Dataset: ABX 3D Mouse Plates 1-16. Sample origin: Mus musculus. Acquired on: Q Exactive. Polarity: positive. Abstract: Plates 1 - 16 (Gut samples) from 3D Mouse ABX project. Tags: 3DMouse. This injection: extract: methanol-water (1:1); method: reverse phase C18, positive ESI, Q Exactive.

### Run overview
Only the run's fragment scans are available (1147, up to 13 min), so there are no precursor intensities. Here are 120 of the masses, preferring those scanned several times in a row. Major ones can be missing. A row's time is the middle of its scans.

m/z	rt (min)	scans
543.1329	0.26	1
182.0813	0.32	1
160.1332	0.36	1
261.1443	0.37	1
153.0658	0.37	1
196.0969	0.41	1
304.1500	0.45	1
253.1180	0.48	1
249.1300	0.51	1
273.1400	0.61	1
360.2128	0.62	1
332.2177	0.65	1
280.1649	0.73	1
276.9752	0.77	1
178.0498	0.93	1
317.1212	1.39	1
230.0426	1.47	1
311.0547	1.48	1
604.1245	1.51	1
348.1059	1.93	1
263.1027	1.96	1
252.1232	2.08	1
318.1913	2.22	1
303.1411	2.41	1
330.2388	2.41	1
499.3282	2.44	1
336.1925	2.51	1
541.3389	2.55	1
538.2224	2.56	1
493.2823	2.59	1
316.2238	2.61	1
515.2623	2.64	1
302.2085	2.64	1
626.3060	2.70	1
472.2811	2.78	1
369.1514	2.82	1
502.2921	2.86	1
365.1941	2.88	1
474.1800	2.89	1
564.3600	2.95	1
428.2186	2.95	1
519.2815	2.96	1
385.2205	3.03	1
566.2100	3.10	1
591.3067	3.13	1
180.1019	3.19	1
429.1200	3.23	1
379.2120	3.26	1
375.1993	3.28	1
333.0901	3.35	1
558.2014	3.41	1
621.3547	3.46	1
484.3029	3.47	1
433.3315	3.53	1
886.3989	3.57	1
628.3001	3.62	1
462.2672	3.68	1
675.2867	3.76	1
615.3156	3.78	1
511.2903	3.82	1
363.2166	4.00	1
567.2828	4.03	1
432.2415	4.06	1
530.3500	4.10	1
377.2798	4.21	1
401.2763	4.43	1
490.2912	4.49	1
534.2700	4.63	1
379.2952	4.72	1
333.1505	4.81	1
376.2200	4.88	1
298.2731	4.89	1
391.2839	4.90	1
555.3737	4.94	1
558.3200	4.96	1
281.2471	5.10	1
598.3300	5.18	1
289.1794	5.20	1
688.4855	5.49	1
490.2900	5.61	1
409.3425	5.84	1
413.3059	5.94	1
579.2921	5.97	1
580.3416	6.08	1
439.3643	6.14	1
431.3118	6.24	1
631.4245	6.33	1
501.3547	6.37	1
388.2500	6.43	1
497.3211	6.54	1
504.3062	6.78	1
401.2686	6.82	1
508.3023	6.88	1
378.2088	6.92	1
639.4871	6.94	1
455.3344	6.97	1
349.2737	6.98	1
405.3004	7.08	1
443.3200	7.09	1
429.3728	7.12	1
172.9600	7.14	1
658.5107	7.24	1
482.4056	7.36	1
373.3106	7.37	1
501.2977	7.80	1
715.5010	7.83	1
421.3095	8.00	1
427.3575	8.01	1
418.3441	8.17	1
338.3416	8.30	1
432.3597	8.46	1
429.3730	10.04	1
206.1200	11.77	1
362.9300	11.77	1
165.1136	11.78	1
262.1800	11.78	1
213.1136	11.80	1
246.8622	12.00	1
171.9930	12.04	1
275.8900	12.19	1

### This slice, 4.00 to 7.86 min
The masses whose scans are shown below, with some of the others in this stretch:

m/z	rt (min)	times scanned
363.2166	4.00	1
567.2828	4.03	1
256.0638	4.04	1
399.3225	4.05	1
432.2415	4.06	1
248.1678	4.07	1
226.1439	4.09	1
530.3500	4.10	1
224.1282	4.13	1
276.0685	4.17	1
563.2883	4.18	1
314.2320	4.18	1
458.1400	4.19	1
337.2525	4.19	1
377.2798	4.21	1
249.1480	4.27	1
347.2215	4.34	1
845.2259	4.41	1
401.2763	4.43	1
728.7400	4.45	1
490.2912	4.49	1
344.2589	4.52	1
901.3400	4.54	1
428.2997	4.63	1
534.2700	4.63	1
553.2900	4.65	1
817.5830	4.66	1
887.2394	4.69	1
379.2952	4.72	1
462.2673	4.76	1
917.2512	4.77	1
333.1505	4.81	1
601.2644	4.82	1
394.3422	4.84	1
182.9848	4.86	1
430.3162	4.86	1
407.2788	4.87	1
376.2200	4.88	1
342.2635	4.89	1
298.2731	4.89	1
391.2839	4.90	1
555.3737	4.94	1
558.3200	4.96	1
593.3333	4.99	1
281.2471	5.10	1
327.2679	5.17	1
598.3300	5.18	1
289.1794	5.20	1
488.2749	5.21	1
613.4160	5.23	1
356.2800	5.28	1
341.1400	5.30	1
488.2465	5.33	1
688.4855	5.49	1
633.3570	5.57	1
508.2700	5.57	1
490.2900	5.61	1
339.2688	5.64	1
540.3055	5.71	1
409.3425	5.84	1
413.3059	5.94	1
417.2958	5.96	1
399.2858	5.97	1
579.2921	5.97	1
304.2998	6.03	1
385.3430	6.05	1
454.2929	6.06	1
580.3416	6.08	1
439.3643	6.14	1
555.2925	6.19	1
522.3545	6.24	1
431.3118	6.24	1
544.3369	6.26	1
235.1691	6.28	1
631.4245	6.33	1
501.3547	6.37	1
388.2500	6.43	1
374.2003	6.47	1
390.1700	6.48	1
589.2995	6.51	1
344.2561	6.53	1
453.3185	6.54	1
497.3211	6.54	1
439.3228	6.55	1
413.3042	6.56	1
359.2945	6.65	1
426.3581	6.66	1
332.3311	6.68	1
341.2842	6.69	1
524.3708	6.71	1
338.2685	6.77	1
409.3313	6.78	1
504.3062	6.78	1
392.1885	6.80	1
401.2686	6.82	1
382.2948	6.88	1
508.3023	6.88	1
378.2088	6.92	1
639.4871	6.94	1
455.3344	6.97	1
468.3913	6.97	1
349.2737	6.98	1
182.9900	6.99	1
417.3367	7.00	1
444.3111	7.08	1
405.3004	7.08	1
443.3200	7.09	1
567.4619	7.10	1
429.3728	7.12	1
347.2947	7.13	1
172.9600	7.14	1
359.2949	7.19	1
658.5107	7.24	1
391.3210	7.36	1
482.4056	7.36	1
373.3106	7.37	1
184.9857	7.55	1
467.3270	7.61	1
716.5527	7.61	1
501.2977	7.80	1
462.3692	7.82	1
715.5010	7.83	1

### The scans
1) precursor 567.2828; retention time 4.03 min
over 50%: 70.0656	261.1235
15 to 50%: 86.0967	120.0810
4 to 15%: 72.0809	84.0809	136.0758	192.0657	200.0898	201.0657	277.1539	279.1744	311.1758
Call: Ion C30H39N4O7+, likely [M+H]+ of C30H38N4O7; structure open. Likely class: Carboxylic acids and derivatives.
Assigned peaks:
311.1758 = C19H23N2O2+
279.1744 = C20H23O+
277.1539 = C15H21N2O3+
261.1235 = C14H17N2O3+
201.0657 = C11H9N2O2+
192.0657 = C10H10NO3+
136.0758 = C8H10NO+
120.0810 = C8H10N+
86.0967 = C5H12N+
84.0809 = C5H10N+
72.0809 = C4H10N+
70.0656 = C4H8N+

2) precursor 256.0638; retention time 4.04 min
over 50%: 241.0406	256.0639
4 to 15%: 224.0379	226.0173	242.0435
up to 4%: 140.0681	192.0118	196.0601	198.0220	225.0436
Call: Formula candidates: C11H14NO4S+ 0.90. The first would be C11H13NO4S as [M+H]+. If C11H14NO4S+: assigned product ions: 226.0173 C9H8NO4S+, 224.0379 C10H10NO3S+.

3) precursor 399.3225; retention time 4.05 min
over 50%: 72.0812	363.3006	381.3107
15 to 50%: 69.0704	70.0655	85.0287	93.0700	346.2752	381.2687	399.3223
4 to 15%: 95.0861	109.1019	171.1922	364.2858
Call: Ion C22H43N2O4+, likely [M+H]+ of C22H42N2O4; structure open.
Assigned peaks:
399.3223 = precursor
381.3107 = C22H41N2O3+ (H2O lost)
364.2858 = C22H38NO3+ (H2O + NH3 lost)
363.3006 = C22H39N2O2+ (2 H2O lost)
346.2752 = C22H36NO2+ (2 H2O + NH3 lost)
109.1019 = C8H13+
95.0861 = C7H11+
93.0700 = C7H9+
85.0287 = C4H5O2+
72.0812 = C4H10N+
70.0655 = C4H8N+
69.0704 = C5H9+

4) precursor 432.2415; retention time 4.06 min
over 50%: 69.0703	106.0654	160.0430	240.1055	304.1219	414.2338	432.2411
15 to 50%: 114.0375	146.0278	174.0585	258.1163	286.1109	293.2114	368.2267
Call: Ion C21H38NO6S+, likely [M+H]+ of C21H37NO6S; structure open.
Assigned peaks:
432.2411 = precursor
368.2267 = C20H34NO3S+ (CH2O2 + H2O lost)
304.1219 = C13H22NO5S+ (C8H16O lost)
293.2114 = C18H29O3+ (C3H9NO3S lost)
286.1109 = C13H20NO4S+ (C8H18O2 lost)
258.1163 = C12H20NO3S+ (C9H18O3 lost)
240.1055 = C12H18NO2S+ (C9H20O4 lost)
174.0585 = C7H12NO2S+
160.0430 = C6H10NO2S+
146.0278 = C5H8NO2S+
114.0375 = C5H8NS+
106.0654 = C7H8N+
69.0703 = C5H9+

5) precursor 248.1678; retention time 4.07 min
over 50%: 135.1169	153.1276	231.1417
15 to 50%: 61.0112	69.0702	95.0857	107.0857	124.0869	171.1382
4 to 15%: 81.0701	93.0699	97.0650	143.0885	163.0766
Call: Composition C12H26NO2S+; not identified further.
Assigned peaks:
231.1417 = C12H23O2S+ (NH3 lost)
171.1382 = C10H19O2+ (C2H7NS lost)
153.1276 = C10H17O+
143.0885 = C8H15S+ (C4H11NO2 lost)
135.1169 = C10H15+
107.0857 = C8H11+
97.0650 = C6H9O+
95.0857 = C7H11+
93.0699 = C7H9+
81.0701 = C6H9+
69.0702 = C5H9+ (C7H17NO2S lost)
61.0112 = C2H5S+ (C10H21NO2 lost)

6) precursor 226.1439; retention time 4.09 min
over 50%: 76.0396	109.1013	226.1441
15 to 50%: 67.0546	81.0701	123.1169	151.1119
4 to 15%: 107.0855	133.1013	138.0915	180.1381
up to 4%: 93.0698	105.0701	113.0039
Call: Composition C12H20NO3+; not identified further. Likely class: Carboxylic acids and derivatives.
Assigned peaks:
226.1441 = precursor
180.1381 = C11H18NO+ (CH2O2 lost)
151.1119 = C10H15O+ (C2H5NO2 lost)
138.0915 = C8H12NO+ (C4H8O2 lost)
133.1013 = C10H13+ (C2H7NO3 lost)
123.1169 = C9H15+ (C3H5NO3 lost)
109.1013 = C8H13+ (C4H7NO3 lost)
107.0855 = C8H11+ (C4H9NO3 lost)
81.0701 = C6H9+ (C6H11NO3 lost)
76.0396 = C2H6NO2+ (C10H14O lost)
67.0546 = C5H7+ (C7H13NO3 lost)

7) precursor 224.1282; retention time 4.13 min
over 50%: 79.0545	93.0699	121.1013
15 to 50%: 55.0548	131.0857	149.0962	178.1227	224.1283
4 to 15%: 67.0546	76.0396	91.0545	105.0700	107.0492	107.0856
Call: Composition C12H18NO3+; not identified further. Likely class: Carboxylic acids and derivatives.
Assigned peaks:
224.1283 = precursor
178.1227 = C11H16NO+ (CH2O2 lost)
149.0962 = C10H13O+ (C2H5NO2 lost)
131.0857 = C10H11+ (C2H7NO3 lost)
121.1013 = C9H13+ (C3H5NO3 lost)
107.0856 = C8H11+ (C4H7NO3 lost)
107.0492 = C7H7O+ (C5H11NO2 lost)
105.0700 = C8H9+ (C4H9NO3 lost)
93.0699 = C7H9+ (C5H9NO3 lost)
91.0545 = C7H7+ (C5H11NO3 lost)
79.0545 = C6H7+ (C6H11NO3 lost)
76.0396 = C2H6NO2+ (C10H12O lost)
67.0546 = C5H7+ (C7H11NO3 lost)
55.0548 = C4H7+ (C8H11NO3 lost)

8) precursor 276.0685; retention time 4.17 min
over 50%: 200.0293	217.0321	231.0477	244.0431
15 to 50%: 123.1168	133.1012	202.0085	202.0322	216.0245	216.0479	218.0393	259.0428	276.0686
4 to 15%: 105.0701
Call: Composition C14H14NO3S+; not identified further.
Assigned peaks:
276.0686 = precursor
259.0428 = C14H11O3S+ (NH3 lost)
244.0431 = C13H10NO2S+ (CH4O lost)
231.0477 = C13H11O2S+ (CH3NO lost)
218.0393 = C12H10O2S+•
217.0321 = C12H9O2S+ (C2H5NO lost)
216.0479 = C12H10NOS+ (C2H4O2 lost)
216.0245 = C12H8O2S+•
202.0322 = C11H8NOS+ (C3H6O2 lost)
202.0085 = C11H6O2S+•
200.0293 = C12H8OS+•
105.0701 = C8H9+ (C6H5NO3S lost)

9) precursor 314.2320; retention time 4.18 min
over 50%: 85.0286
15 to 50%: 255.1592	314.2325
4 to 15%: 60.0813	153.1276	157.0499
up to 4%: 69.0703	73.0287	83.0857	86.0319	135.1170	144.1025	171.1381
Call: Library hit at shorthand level: CAR 10:1 | C17H32NO4 | [M]+. Double-bond position and branching are not determined. Class: acylcarnitine.
Assigned peaks:
314.2325 = precursor
255.1592 = C14H23O4+ (C3H9N lost)
153.1276 = C10H17O+ (C7H15NO3 lost)
135.1170 = C10H15+ (C7H17NO4 lost)
85.0286 = C4H5O2+
60.0813 = C3H10N+

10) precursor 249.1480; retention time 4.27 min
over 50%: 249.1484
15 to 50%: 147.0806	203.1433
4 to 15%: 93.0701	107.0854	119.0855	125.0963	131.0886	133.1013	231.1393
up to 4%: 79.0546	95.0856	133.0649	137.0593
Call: Ion C15H21O3+, likely [M+H]+ of C15H20O3; structure open. Likely class: Prenol lipids.
Assigned peaks:
249.1484 = precursor
231.1393 = C15H19O2+ (H2O lost)
203.1433 = C14H19O+ (CH2O2 lost)
147.0806 = C10H11O+ (C5H10O2 lost)
137.0593 = C8H9O2+ (C7H12O lost)
133.1013 = C10H13+ (C5H8O3 lost)
133.0649 = C9H9O+ (C6H12O2 lost)
125.0963 = C8H13O+ (C7H8O2 lost)
119.0855 = C9H11+ (C6H10O3 lost)
107.0854 = C8H11+ (C7H10O3 lost)
95.0856 = C7H11+ (C8H10O3 lost)
93.0701 = C7H9+ (C8H12O3 lost)
79.0546 = C6H7+ (C9H14O3 lost)

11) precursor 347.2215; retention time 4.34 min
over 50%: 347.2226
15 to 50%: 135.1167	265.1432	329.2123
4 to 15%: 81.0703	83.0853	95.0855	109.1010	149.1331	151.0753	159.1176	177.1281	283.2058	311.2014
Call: Composition C21H31O4+; not identified further.
Assigned peaks:
347.2226 = precursor
329.2123 = C21H29O3+ (H2O lost)
311.2014 = C21H27O2+ (2 H2O lost)
283.2058 = C20H27O+ (CH2O2 + H2O lost)
265.1432 = C15H21O4+ (C6H10 lost)
177.1281 = C12H17O+ (C9H14O3 lost)
159.1176 = C12H15+ (C9H16O4 lost)
151.0753 = C9H11O2+ (C12H20O2 lost)
149.1331 = C11H17+ (C10H14O4 lost)
135.1167 = C10H15+
109.1010 = C8H13+
95.0855 = C7H11+
83.0853 = C6H11+
81.0703 = C6H9+

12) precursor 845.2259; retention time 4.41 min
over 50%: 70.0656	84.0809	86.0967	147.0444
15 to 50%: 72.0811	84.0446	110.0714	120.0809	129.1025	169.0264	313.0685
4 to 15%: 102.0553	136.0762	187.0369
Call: By mass alone: 136.0762 C8H10NO+, 129.1025 C6H13N2O+, 120.0809 C8H10N+, 110.0714 C5H8N3+, 102.0553 C4H8NO2+, 86.0967 C5H12N+, 84.0809 C5H10N+, 84.0446 C4H6NO+, 72.0811 C4H10N+, 70.0656 C4H8N+. Possible markers: 120.0809 (phenylalanine immonium), 110.0714 (histidine immonium), 86.0967 (leucine or isoleucine immonium).

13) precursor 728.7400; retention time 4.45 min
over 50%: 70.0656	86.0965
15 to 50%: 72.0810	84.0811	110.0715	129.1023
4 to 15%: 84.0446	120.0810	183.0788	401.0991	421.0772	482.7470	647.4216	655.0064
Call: By mass alone: 129.1023 C6H13N2O+, 120.0810 C8H10N+, 110.0715 C5H8N3+, 86.0965 C5H12N+, 84.0811 C5H10N+, 84.0446 C4H6NO+, 72.0810 C4H10N+, 70.0656 C4H8N+. Possible markers: 110.0715 (histidine immonium), 86.0965 (leucine or isoleucine immonium), 84.0811 (lysine or pipecolate immonium). Formula candidates: C48H94N3O+ 0.19.

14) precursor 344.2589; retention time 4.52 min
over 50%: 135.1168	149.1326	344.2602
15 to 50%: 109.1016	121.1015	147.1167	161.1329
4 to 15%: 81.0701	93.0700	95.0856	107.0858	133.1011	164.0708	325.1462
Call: Best ion formula, uncertain: C22H34NO2+. This ion alone may not settle the call.
Assigned peaks:
344.2602 = precursor
164.0708 = C9H10NO2+ (C13H24 lost)
161.1329 = C12H17+ (C10H17NO2 lost)
149.1326 = C11H17+ (C11H17NO2 lost)
147.1167 = C11H15+ (C11H19NO2 lost)
135.1168 = C10H15+
133.1011 = C10H13+
121.1015 = C9H13+
109.1016 = C8H13+
107.0858 = C8H11+
95.0856 = C7H11+
93.0700 = C7H9+
81.0701 = C6H9+

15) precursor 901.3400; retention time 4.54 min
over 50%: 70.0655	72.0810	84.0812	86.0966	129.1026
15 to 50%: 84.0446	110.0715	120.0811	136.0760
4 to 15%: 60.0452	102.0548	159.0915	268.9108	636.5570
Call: By mass alone: 159.0915 C10H11N2+, 136.0760 C8H10NO+, 129.1026 C6H13N2O+, 120.0811 C8H10N+, 110.0715 C5H8N3+, 102.0548 C4H8NO2+, 86.0966 C5H12N+, 84.0812 C5H10N+, 84.0446 C4H6NO+, 72.0810 C4H10N+, 70.0655 C4H8N+, 60.0452 C2H6NO+. Possible markers: 136.0760 (tyrosine immonium), 120.0811 (phenylalanine immonium), 110.0715 (histidine immonium).

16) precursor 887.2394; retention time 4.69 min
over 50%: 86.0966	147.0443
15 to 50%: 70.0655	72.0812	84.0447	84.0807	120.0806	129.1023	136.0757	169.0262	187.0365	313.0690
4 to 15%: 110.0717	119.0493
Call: By mass alone: 136.0757 C8H10NO+, 129.1023 C6H13N2O+, 120.0806 C8H10N+, 86.0966 C5H12N+, 84.0807 C5H10N+, 84.0447 C4H6NO+, 72.0812 C4H10N+, 70.0655 C4H8N+. Possible markers: 136.0757 (tyrosine immonium), 120.0806 (phenylalanine immonium), 84.0807 (lysine or pipecolate immonium).

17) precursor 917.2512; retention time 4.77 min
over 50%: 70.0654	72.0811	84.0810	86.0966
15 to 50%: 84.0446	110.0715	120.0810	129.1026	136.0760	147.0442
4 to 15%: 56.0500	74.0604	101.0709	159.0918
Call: By mass alone: 159.0918 C10H11N2+, 136.0760 C8H10NO+, 129.1026 C6H13N2O+, 120.0810 C8H10N+, 110.0715 C5H8N3+, 101.0709 C4H9N2O+, 86.0966 C5H12N+, 84.0810 C5H10N+, 84.0446 C4H6NO+, 74.0604 C3H8NO+, 72.0811 C4H10N+, 70.0654 C4H8N+, 56.0500 C3H6N+. Possible markers: 136.0760 (tyrosine immonium), 120.0810 (phenylalanine immonium), 110.0715 (histidine immonium).

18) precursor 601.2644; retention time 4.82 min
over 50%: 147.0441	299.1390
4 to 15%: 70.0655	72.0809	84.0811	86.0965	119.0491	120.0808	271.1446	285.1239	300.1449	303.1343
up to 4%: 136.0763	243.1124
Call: By mass alone: 120.0808 C8H10N+, 86.0965 C5H12N+, 72.0809 C4H10N+, 70.0655 C4H8N+.

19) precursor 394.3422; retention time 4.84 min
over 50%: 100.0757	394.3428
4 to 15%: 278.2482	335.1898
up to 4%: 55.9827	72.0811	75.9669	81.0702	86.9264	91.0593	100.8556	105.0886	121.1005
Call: Ion C23H44N3O2+, likely [M+H]+ of C23H43N3O2; structure open.
Assigned peaks:
394.3428 = precursor
278.2482 = C18H32NO+ (C5H12N2O lost)
100.0757 = C5H10NO+
Ranked candidates for C23H43N3O2 [M+H]+:
CCCCCC=CCC=CCCCC(=O)NCCCCNCCCNC(C)=O (in silico): 0.15
something else: 0.85

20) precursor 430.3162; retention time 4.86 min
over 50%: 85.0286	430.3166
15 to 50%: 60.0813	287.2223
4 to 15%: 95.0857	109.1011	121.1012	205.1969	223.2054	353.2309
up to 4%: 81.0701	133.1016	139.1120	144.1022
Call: Level 3: CAR 16:1;O2 | C23H43NO6 | [M+H]+.
Assigned peaks:
430.3166 = precursor
287.2223 = C16H31O4+ (C7H13NO2 lost)
223.2054 = C15H27O+
121.1012 = C9H13+
109.1011 = C8H13+
95.0857 = C7H11+
85.0286 = C4H5O2+
60.0813 = C3H10N+

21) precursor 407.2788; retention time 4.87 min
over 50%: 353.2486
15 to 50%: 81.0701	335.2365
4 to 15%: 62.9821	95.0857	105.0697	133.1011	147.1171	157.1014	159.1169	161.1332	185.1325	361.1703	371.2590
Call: Ion C24H39O5+, likely [M+H]+ of C24H38O5; structure open. Likely class: Steroids and steroid derivatives.
Assigned peaks:
371.2590 = C24H35O3+ (2 H2O lost)
353.2486 = C24H33O2+ (3 H2O lost)
335.2365 = C24H31O+
185.1325 = C14H17+
161.1332 = C12H17+
159.1169 = C12H15+
157.1014 = C12H13+
147.1171 = C11H15+
133.1011 = C10H13+
105.0697 = C8H9+
95.0857 = C7H11+
81.0701 = C6H9+
Ranked candidates for C24H38O5 [M+H]+:
3alpha,6beta,7beta-Trihydroxy-5beta-chol-22-en-24-oic Acid, CC(C=CC(=O)O)C1CCC2C3C(O)C(O)C4CC(O)CCC4(C)C3CCC12C: 0.07
CC(CCC(=O)O)C1CCC2C3C(=CC(O)C12C)C1(C)CCC(O)CC1CC3O: 0.04
something else: 0.89

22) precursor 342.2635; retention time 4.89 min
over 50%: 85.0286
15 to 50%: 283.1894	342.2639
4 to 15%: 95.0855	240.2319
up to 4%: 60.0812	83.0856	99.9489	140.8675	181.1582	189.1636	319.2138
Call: CAR 12:1, C19H35NO4, [M+H]+; acylcarnitine by its class-specific fragments.
Assigned peaks:
342.2639 = precursor
240.2319 = C15H30NO+ (C4H6O3 lost)
95.0855 = C7H11+
85.0286 = C4H5O2+

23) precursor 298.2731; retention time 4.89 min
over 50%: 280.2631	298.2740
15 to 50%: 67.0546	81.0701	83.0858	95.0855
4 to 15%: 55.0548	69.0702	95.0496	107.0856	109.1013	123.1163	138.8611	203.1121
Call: Composition C18H36NO2+; not identified further.
Assigned peaks:
298.2740 = precursor
280.2631 = C18H34NO+ (H2O lost)
123.1163 = C9H15+ (C9H21NO2 lost)
109.1013 = C8H13+ (C10H23NO2 lost)
107.0856 = C8H11+
95.0855 = C7H11+
95.0496 = C6H7O+
83.0858 = C6H11+
81.0701 = C6H9+
69.0702 = C5H9+
67.0546 = C5H7+
55.0548 = C4H7+
Ranked candidates for C18H35NO2 [M+H]+:
18-aminooctadec-9-enoic acid, NCCCCCCCCC=CCCCCCCCC(=O)O: 0.09
Lepadin D, CCCC(O)CCCCC1CCCC2NC(C)C(O)CC12: 0.05
5-(methylaminomethyl)hexadec-9-enoic acid, CCCCCCC=CCCCC(CCCC(=O)O)CNC: 0.03
CC(=O)C(C)CCCCCCCCC1CCC(O)C(C)N1: 0.03
something else: 0.80

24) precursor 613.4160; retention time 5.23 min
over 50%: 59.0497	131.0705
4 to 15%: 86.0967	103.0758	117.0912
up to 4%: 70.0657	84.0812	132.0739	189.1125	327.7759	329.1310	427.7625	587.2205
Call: Composition C30H61O12+; not identified further. This ion alone may not settle the call.
Assigned peaks:
131.0705 = C6H11O3+
117.0912 = C6H13O2+
103.0758 = C5H11O2+
59.0497 = C3H7O+

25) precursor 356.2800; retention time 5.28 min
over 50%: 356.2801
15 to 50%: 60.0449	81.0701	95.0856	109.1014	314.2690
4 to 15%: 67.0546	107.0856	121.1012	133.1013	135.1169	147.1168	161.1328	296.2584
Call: Composition C20H38NO4+; not identified further.
Assigned peaks:
356.2801 = precursor
314.2690 = C18H36NO3+ (C2H2O lost)
296.2584 = C18H34NO2+ (C2H4O2 lost)
161.1328 = C12H17+
147.1168 = C11H15+
135.1169 = C10H15+
133.1013 = C10H13+
121.1012 = C9H13+
109.1014 = C8H13+
107.0856 = C8H11+
95.0856 = C7H11+
81.0701 = C6H9+
67.0546 = C5H7+
60.0449 = C2H6NO+

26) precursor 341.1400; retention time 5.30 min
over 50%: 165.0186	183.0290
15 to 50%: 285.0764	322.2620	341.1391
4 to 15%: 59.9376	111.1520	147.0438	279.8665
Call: Likely 6-Prenylnaringenin, CC(C)=CCc1c(O)cc2c(c1O)C(=O)CC(c1ccc(O)cc1)O2 or a close isomer (C20H20O5, [M+H]+). Likely class: Flavonoids.
Assigned peaks:
341.1391 = precursor
285.0764 = C16H13O5+ (C4H8 lost)
183.0290 = C8H7O5+ (C12H14 lost)
165.0186 = C8H5O4+ (C12H16O lost)
147.0438 = C9H7O2+ (C11H14O3 lost)

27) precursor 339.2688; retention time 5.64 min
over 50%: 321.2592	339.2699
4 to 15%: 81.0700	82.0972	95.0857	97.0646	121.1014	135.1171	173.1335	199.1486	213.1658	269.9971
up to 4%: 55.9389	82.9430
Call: Best ion formula, uncertain: C24H35O+.
Assigned peaks:
339.2699 = precursor
321.2592 = C24H33+ (H2O lost)
199.1486 = C15H19+ (C9H16O lost)
173.1335 = C13H17+ (C11H18O lost)
135.1171 = C10H15+
121.1014 = C9H13+
97.0646 = C6H9O+
95.0857 = C7H11+
81.0700 = C6H9+

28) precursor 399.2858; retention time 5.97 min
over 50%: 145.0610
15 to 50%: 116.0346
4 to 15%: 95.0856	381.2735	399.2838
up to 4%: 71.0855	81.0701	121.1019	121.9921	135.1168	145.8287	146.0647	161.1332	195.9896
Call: Composition C21H39N2O5+; not identified further. Likely class: Carboxylic acids and derivatives.
Assigned peaks:
399.2838 = precursor
381.2735 = C21H37N2O4+ (H2O lost)
145.0610 = C5H9N2O3+
116.0346 = C4H6NO3+
95.0856 = C7H11+

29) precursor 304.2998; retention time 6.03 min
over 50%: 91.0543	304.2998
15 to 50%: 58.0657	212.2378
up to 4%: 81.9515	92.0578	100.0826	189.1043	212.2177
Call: Composition C21H38N+; not identified further. Likely class: Benzene and substituted derivatives.
Assigned peaks:
304.2998 = precursor
212.2378 = C14H30N+ (C7H8 lost)
91.0543 = C7H7+
58.0657 = C3H8N+

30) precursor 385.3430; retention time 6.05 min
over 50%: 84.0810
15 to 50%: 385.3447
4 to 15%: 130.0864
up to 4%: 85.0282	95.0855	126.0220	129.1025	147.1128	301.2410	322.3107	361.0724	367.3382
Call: Ion C22H45N2O3+, likely [M+H]+ of C22H44N2O3; structure open. Likely class: Carboxylic acids and derivatives.
Assigned peaks:
385.3447 = precursor
130.0864 = C6H12NO2+
84.0810 = C5H10N+
Ranked candidates for C22H44N2O3 [M+H]+:
2-amino-6-(hexadecanoylamino)hexanoic acid, CCCCCCCCCCCCCCCC(=O)NCCCCC(N)C(=O)O: 0.18
Lys-C16:0, CCCCCCCCCCCCCCCC(=O)NC(CCCCN)C(=O)O: 0.12
something else: 0.70

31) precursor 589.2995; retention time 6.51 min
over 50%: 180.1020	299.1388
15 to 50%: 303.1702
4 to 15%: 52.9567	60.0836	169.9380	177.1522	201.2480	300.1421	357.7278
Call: [M+H]+ of C33H40N4O6; a weak lead is C=CC1=C(C)C(Cc2[nH]c(Cc3[nH]c(C=C4NC(=O)C(C)=C4CC)c(C)c3CCC(=O)O)c(CCC(=O)O)c2C)NC1=O or something close to it. Likely class: Tetrapyrroles and derivatives.
Assigned peaks:
303.1702 = C17H23N2O3+
299.1388 = C17H19N2O3+
180.1020 = C10H14NO2+

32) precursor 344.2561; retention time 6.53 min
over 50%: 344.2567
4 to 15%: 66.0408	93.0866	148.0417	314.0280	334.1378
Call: Composition C20H35NNaO2+; not identified further. This ion alone may not settle the call.

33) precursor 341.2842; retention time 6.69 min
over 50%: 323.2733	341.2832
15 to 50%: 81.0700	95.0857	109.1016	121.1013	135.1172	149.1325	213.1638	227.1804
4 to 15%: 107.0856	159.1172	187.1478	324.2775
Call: Composition C24H37O+; not identified further. Likely class: Steroids and steroid derivatives.
Assigned peaks:
341.2832 = precursor
323.2733 = C24H35+ (H2O lost)
227.1804 = C17H23+ (C7H14O lost)
213.1638 = C16H21+ (C8H16O lost)
187.1478 = C14H19+ (C10H18O lost)
159.1172 = C12H15+ (C12H22O lost)
149.1325 = C11H17+ (C13H20O lost)
135.1172 = C10H15+
121.1013 = C9H13+
109.1016 = C8H13+
107.0856 = C8H11+
95.0857 = C7H11+
81.0700 = C6H9+
Ranked candidates:
CC(CCC=O)C1CCC2C3CCC4CC(O)CCC4(C)C3=CCC12C as [M+H-H2O]+: 0.04
CC(=O)CCCC1CCC2C3CC=C4CC(O)CCC4(C)C3CCC12C as [M+H-H2O]+: 0.03
Lithocholic acid, CC(CCC(=O)O)C1CCC2C3CCC4CC(O)CCC4(C)C3CCC12C as [M+H-2H2O]+: 0.03
something else: 0.90

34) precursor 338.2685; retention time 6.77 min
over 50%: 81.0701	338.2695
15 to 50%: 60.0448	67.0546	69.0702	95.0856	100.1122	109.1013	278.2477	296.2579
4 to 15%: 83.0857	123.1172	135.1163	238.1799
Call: Composition C20H36NO3+; not identified further.
Assigned peaks:
338.2695 = precursor
296.2579 = C18H34NO2+ (C2H2O lost)
278.2477 = C18H32NO+ (C2H4O2 lost)
238.1799 = C14H24NO2+ (C6H12O lost)
135.1163 = C10H15+
123.1172 = C9H15+
109.1013 = C8H13+
100.1122 = C6H14N+
95.0856 = C7H11+
83.0857 = C6H11+
81.0701 = C6H9+
69.0702 = C5H9+
67.0546 = C5H7+
60.0448 = C2H6NO+

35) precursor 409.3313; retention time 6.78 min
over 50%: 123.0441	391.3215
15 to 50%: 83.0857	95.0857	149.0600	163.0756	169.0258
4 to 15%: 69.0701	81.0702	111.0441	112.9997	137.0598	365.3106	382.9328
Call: Ion C25H45O4+, likely [M+H]+ of C25H44O4; structure open. Likely class: Fatty Acyls.
Assigned peaks:
391.3215 = C25H43O3+ (H2O lost)
163.0756 = C10H11O2+
149.0600 = C9H9O2+
137.0598 = C8H9O2+
123.0441 = C7H7O2+
111.0441 = C6H7O2+
95.0857 = C7H11+
83.0857 = C6H11+
81.0702 = C6H9+
69.0701 = C5H9+

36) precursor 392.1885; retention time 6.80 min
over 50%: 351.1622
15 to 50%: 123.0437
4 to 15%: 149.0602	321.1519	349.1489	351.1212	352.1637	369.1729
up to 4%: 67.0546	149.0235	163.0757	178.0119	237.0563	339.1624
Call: Formula candidates: C21H30NO4S+ 0.46; C15H31NNaO9+ 0.14.

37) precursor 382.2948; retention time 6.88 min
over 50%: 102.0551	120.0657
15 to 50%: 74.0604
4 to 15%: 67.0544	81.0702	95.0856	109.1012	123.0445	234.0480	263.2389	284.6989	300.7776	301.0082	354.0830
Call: Composition C22H40NO4+; not identified further.
Assigned peaks:
123.0445 = C7H7O2+
120.0657 = C4H10NO3+
109.1012 = C8H13+
102.0551 = C4H8NO2+
95.0856 = C7H11+
81.0702 = C6H9+
74.0604 = C3H8NO+
67.0544 = C5H7+

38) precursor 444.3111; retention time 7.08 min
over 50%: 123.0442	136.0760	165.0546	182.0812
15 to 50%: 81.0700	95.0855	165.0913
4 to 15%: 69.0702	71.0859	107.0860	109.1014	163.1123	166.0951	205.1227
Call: C27H41NO4, seen as [M+H]+: FA 18:2 amide of tyrosine. Belongs to N-acyl amide.
Assigned peaks:
182.0812 = C9H12NO3+
165.0913 = C10H13O2+
165.0546 = C9H9O3+
136.0760 = C8H10NO+
123.0442 = C7H7O2+
109.1014 = C8H13+
107.0860 = C8H11+
95.0855 = C7H11+
81.0700 = C6H9+
69.0702 = C5H9+

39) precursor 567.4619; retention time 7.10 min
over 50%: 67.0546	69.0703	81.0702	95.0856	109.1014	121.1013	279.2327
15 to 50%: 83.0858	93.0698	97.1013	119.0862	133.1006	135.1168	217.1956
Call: Best ion formula, uncertain: C34H63O6+.
Assigned peaks:
279.2327 = C18H31O2+
217.1956 = C16H25+
135.1168 = C10H15+
133.1006 = C10H13+
121.1013 = C9H13+
119.0862 = C9H11+
109.1014 = C8H13+
97.1013 = C7H13+
95.0856 = C7H11+
93.0698 = C7H9+
83.0858 = C6H11+
81.0702 = C6H9+
69.0703 = C5H9+
67.0546 = C5H7+

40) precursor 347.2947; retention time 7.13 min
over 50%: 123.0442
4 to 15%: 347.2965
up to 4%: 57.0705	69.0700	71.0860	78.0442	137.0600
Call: Best ion formula, uncertain: C23H39O2+.
Assigned peaks:
347.2965 = precursor
123.0442 = C7H7O2+

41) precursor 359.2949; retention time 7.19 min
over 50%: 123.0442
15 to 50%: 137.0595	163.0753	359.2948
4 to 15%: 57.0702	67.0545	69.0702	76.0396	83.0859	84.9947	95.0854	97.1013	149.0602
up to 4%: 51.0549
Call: Level 4: C24H39O2+.
Assigned peaks:
359.2948 = precursor
163.0753 = C10H11O2+ (C14H28 lost)
149.0602 = C9H9O2+
137.0595 = C8H9O2+
123.0442 = C7H7O2+
97.1013 = C7H13+
95.0854 = C7H11+
83.0859 = C6H11+
69.0702 = C5H9+
67.0545 = C5H7+
57.0702 = C4H9+

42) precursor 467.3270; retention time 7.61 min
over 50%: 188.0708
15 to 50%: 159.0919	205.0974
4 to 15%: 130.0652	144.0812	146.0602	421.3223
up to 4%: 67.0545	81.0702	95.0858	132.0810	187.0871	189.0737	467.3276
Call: Ion C29H43N2O3+, likely [M+H]+ of C29H42N2O3; structure open. Likely class: Carboxylic acids and derivatives.
Assigned peaks:
467.3276 = precursor
421.3223 = C28H41N2O+ (CH2O2 lost)
205.0974 = C11H13N2O2+
188.0708 = C11H10NO2+
159.0919 = C10H11N2+
146.0602 = C9H8NO+
144.0812 = C10H10N+
130.0652 = C9H8N+

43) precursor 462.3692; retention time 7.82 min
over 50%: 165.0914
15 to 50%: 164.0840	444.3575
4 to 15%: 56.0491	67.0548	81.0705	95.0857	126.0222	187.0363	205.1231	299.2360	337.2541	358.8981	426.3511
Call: Formula C27H47N3O3 ([M+H]+), rings plus double bonds: 6. No structure assigned.
Assigned peaks:
444.3575 = C27H46N3O2+ (H2O lost)
337.2541 = C24H33O+
205.1231 = C13H17O2+
165.0914 = C10H13O2+
164.0840 = C10H12O2+•
95.0857 = C7H11+
81.0705 = C6H9+
67.0548 = C5H7+
56.0491 = C3H6N+

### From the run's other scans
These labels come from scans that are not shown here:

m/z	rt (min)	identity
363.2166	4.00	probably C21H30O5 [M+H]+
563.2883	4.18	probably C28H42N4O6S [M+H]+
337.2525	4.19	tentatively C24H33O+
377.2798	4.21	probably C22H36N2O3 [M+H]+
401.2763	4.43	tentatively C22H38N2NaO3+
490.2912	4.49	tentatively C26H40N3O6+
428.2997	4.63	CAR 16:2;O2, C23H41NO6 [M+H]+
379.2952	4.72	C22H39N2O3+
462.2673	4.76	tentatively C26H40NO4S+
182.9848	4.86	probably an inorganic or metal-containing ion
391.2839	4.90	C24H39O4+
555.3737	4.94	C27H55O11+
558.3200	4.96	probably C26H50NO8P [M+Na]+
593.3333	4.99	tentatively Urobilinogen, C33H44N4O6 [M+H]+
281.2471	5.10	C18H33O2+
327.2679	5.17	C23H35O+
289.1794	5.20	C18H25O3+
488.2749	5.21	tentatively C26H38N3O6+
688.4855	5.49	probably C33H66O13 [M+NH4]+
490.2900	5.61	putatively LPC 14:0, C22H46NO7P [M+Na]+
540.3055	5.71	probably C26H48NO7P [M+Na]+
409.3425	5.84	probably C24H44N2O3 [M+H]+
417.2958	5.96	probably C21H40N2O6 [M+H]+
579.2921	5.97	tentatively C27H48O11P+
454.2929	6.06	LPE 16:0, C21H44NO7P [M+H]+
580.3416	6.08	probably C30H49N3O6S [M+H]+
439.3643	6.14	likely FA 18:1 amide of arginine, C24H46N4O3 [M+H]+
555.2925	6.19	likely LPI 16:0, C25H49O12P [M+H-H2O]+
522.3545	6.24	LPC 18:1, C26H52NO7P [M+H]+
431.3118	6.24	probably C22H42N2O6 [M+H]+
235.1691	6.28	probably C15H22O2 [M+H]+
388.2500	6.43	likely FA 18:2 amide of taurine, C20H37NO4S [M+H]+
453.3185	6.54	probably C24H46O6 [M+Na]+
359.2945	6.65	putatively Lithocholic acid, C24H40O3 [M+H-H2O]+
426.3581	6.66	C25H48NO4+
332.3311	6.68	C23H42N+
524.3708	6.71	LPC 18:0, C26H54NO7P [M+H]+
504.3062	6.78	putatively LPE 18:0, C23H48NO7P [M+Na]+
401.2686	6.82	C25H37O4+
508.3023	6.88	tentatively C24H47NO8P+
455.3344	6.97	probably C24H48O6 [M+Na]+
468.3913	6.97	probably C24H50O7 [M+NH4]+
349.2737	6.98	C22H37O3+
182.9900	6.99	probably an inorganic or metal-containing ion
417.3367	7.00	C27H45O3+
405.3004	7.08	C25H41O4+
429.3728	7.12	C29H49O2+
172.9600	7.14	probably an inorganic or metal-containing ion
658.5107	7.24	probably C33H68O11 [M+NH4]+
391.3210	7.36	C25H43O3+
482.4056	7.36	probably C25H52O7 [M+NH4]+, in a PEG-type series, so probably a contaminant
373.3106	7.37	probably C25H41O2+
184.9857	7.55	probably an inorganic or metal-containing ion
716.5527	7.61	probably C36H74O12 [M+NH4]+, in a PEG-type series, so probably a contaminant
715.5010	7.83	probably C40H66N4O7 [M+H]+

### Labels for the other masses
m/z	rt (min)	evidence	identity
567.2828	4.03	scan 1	probably C30H38N4O7 [M+H]+
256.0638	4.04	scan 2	no label
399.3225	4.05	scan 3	probably C22H42N2O4 [M+H]+
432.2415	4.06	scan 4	probably C21H37NO6S [M+H]+
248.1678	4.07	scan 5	C12H26NO2S+
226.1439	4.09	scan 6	C12H20NO3+
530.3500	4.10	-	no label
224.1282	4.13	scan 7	C12H18NO3+
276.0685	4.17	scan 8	C14H14NO3S+
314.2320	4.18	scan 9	putatively CAR 10:1, C17H32NO4 [M]+
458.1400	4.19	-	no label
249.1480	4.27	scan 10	probably C15H20O3 [M+H]+
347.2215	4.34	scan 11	C21H31O4+
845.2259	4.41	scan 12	no label
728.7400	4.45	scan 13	no label
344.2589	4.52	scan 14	tentatively C22H34NO2+
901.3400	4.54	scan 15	no label
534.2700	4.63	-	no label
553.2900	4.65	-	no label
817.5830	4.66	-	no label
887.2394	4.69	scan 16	no label
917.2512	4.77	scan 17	no label
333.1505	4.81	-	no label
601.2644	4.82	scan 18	no label
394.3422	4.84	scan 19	probably C23H43N3O2 [M+H]+
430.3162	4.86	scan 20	CAR 16:1;O2, C23H43NO6 [M+H]+
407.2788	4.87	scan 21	probably C24H38O5 [M+H]+
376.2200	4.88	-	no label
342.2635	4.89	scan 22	CAR 12:1, C19H35NO4 [M+H]+
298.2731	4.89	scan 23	C18H36NO2+
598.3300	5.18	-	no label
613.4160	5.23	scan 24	probably C30H61O12+
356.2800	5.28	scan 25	C20H38NO4+
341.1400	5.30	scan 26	likely 6-Prenylnaringenin or an isomer, C20H20O5 [M+H]+
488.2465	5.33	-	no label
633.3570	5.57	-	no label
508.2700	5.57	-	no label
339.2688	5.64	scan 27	tentatively C24H35O+
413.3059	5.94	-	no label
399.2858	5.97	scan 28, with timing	probably [M+H-H2O]+ of the molecule that gives 417.2958 (C21H40N2O6)
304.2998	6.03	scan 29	C21H38N+
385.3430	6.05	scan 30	probably C22H44N2O3 [M+H]+
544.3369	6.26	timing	probably [M+Na]+ of the molecule that gives 522.3545 (LPC 18:1)
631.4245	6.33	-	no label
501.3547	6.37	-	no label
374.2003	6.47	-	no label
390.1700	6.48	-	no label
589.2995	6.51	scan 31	tentatively C=CC1=C(C)C(Cc2[nH]c(Cc3[nH]c(C=C4NC(=O)C(C)=C4CC)c(C)c3CCC(=O)O)c(CCC(=O)O)c2C)NC1=O or an isomer, C33H40N4O6 [M+H]+
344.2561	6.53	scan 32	probably C20H35NNaO2+
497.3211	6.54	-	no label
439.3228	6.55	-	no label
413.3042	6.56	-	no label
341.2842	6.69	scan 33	C24H37O+
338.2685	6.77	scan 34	C20H36NO3+
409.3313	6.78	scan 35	probably C25H44O4 [M+H]+
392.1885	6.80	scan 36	no label
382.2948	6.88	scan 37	C22H40NO4+
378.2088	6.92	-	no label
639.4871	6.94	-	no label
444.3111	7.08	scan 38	putatively FA 18:2 amide of tyrosine, C27H41NO4 [M+H]+
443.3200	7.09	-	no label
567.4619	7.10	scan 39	tentatively C34H63O6+
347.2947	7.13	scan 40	tentatively C23H39O2+
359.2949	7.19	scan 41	C24H39O2+
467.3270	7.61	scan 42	probably C29H42N2O3 [M+H]+
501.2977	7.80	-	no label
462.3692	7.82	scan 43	probably C27H47N3O3 [M+H]+

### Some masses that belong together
- At 5.96 min, 2 masses probably come from one molecule, C21H40N2O6: 417.2958 [M+H]+ and 399.2858 [M+H-H2O]+.
- At 6.24 min, 2 masses probably come from one molecule, LPC 18:1 (C26H52NO7P): 522.3545 [M+H]+ and 544.3369 [M+Na]+.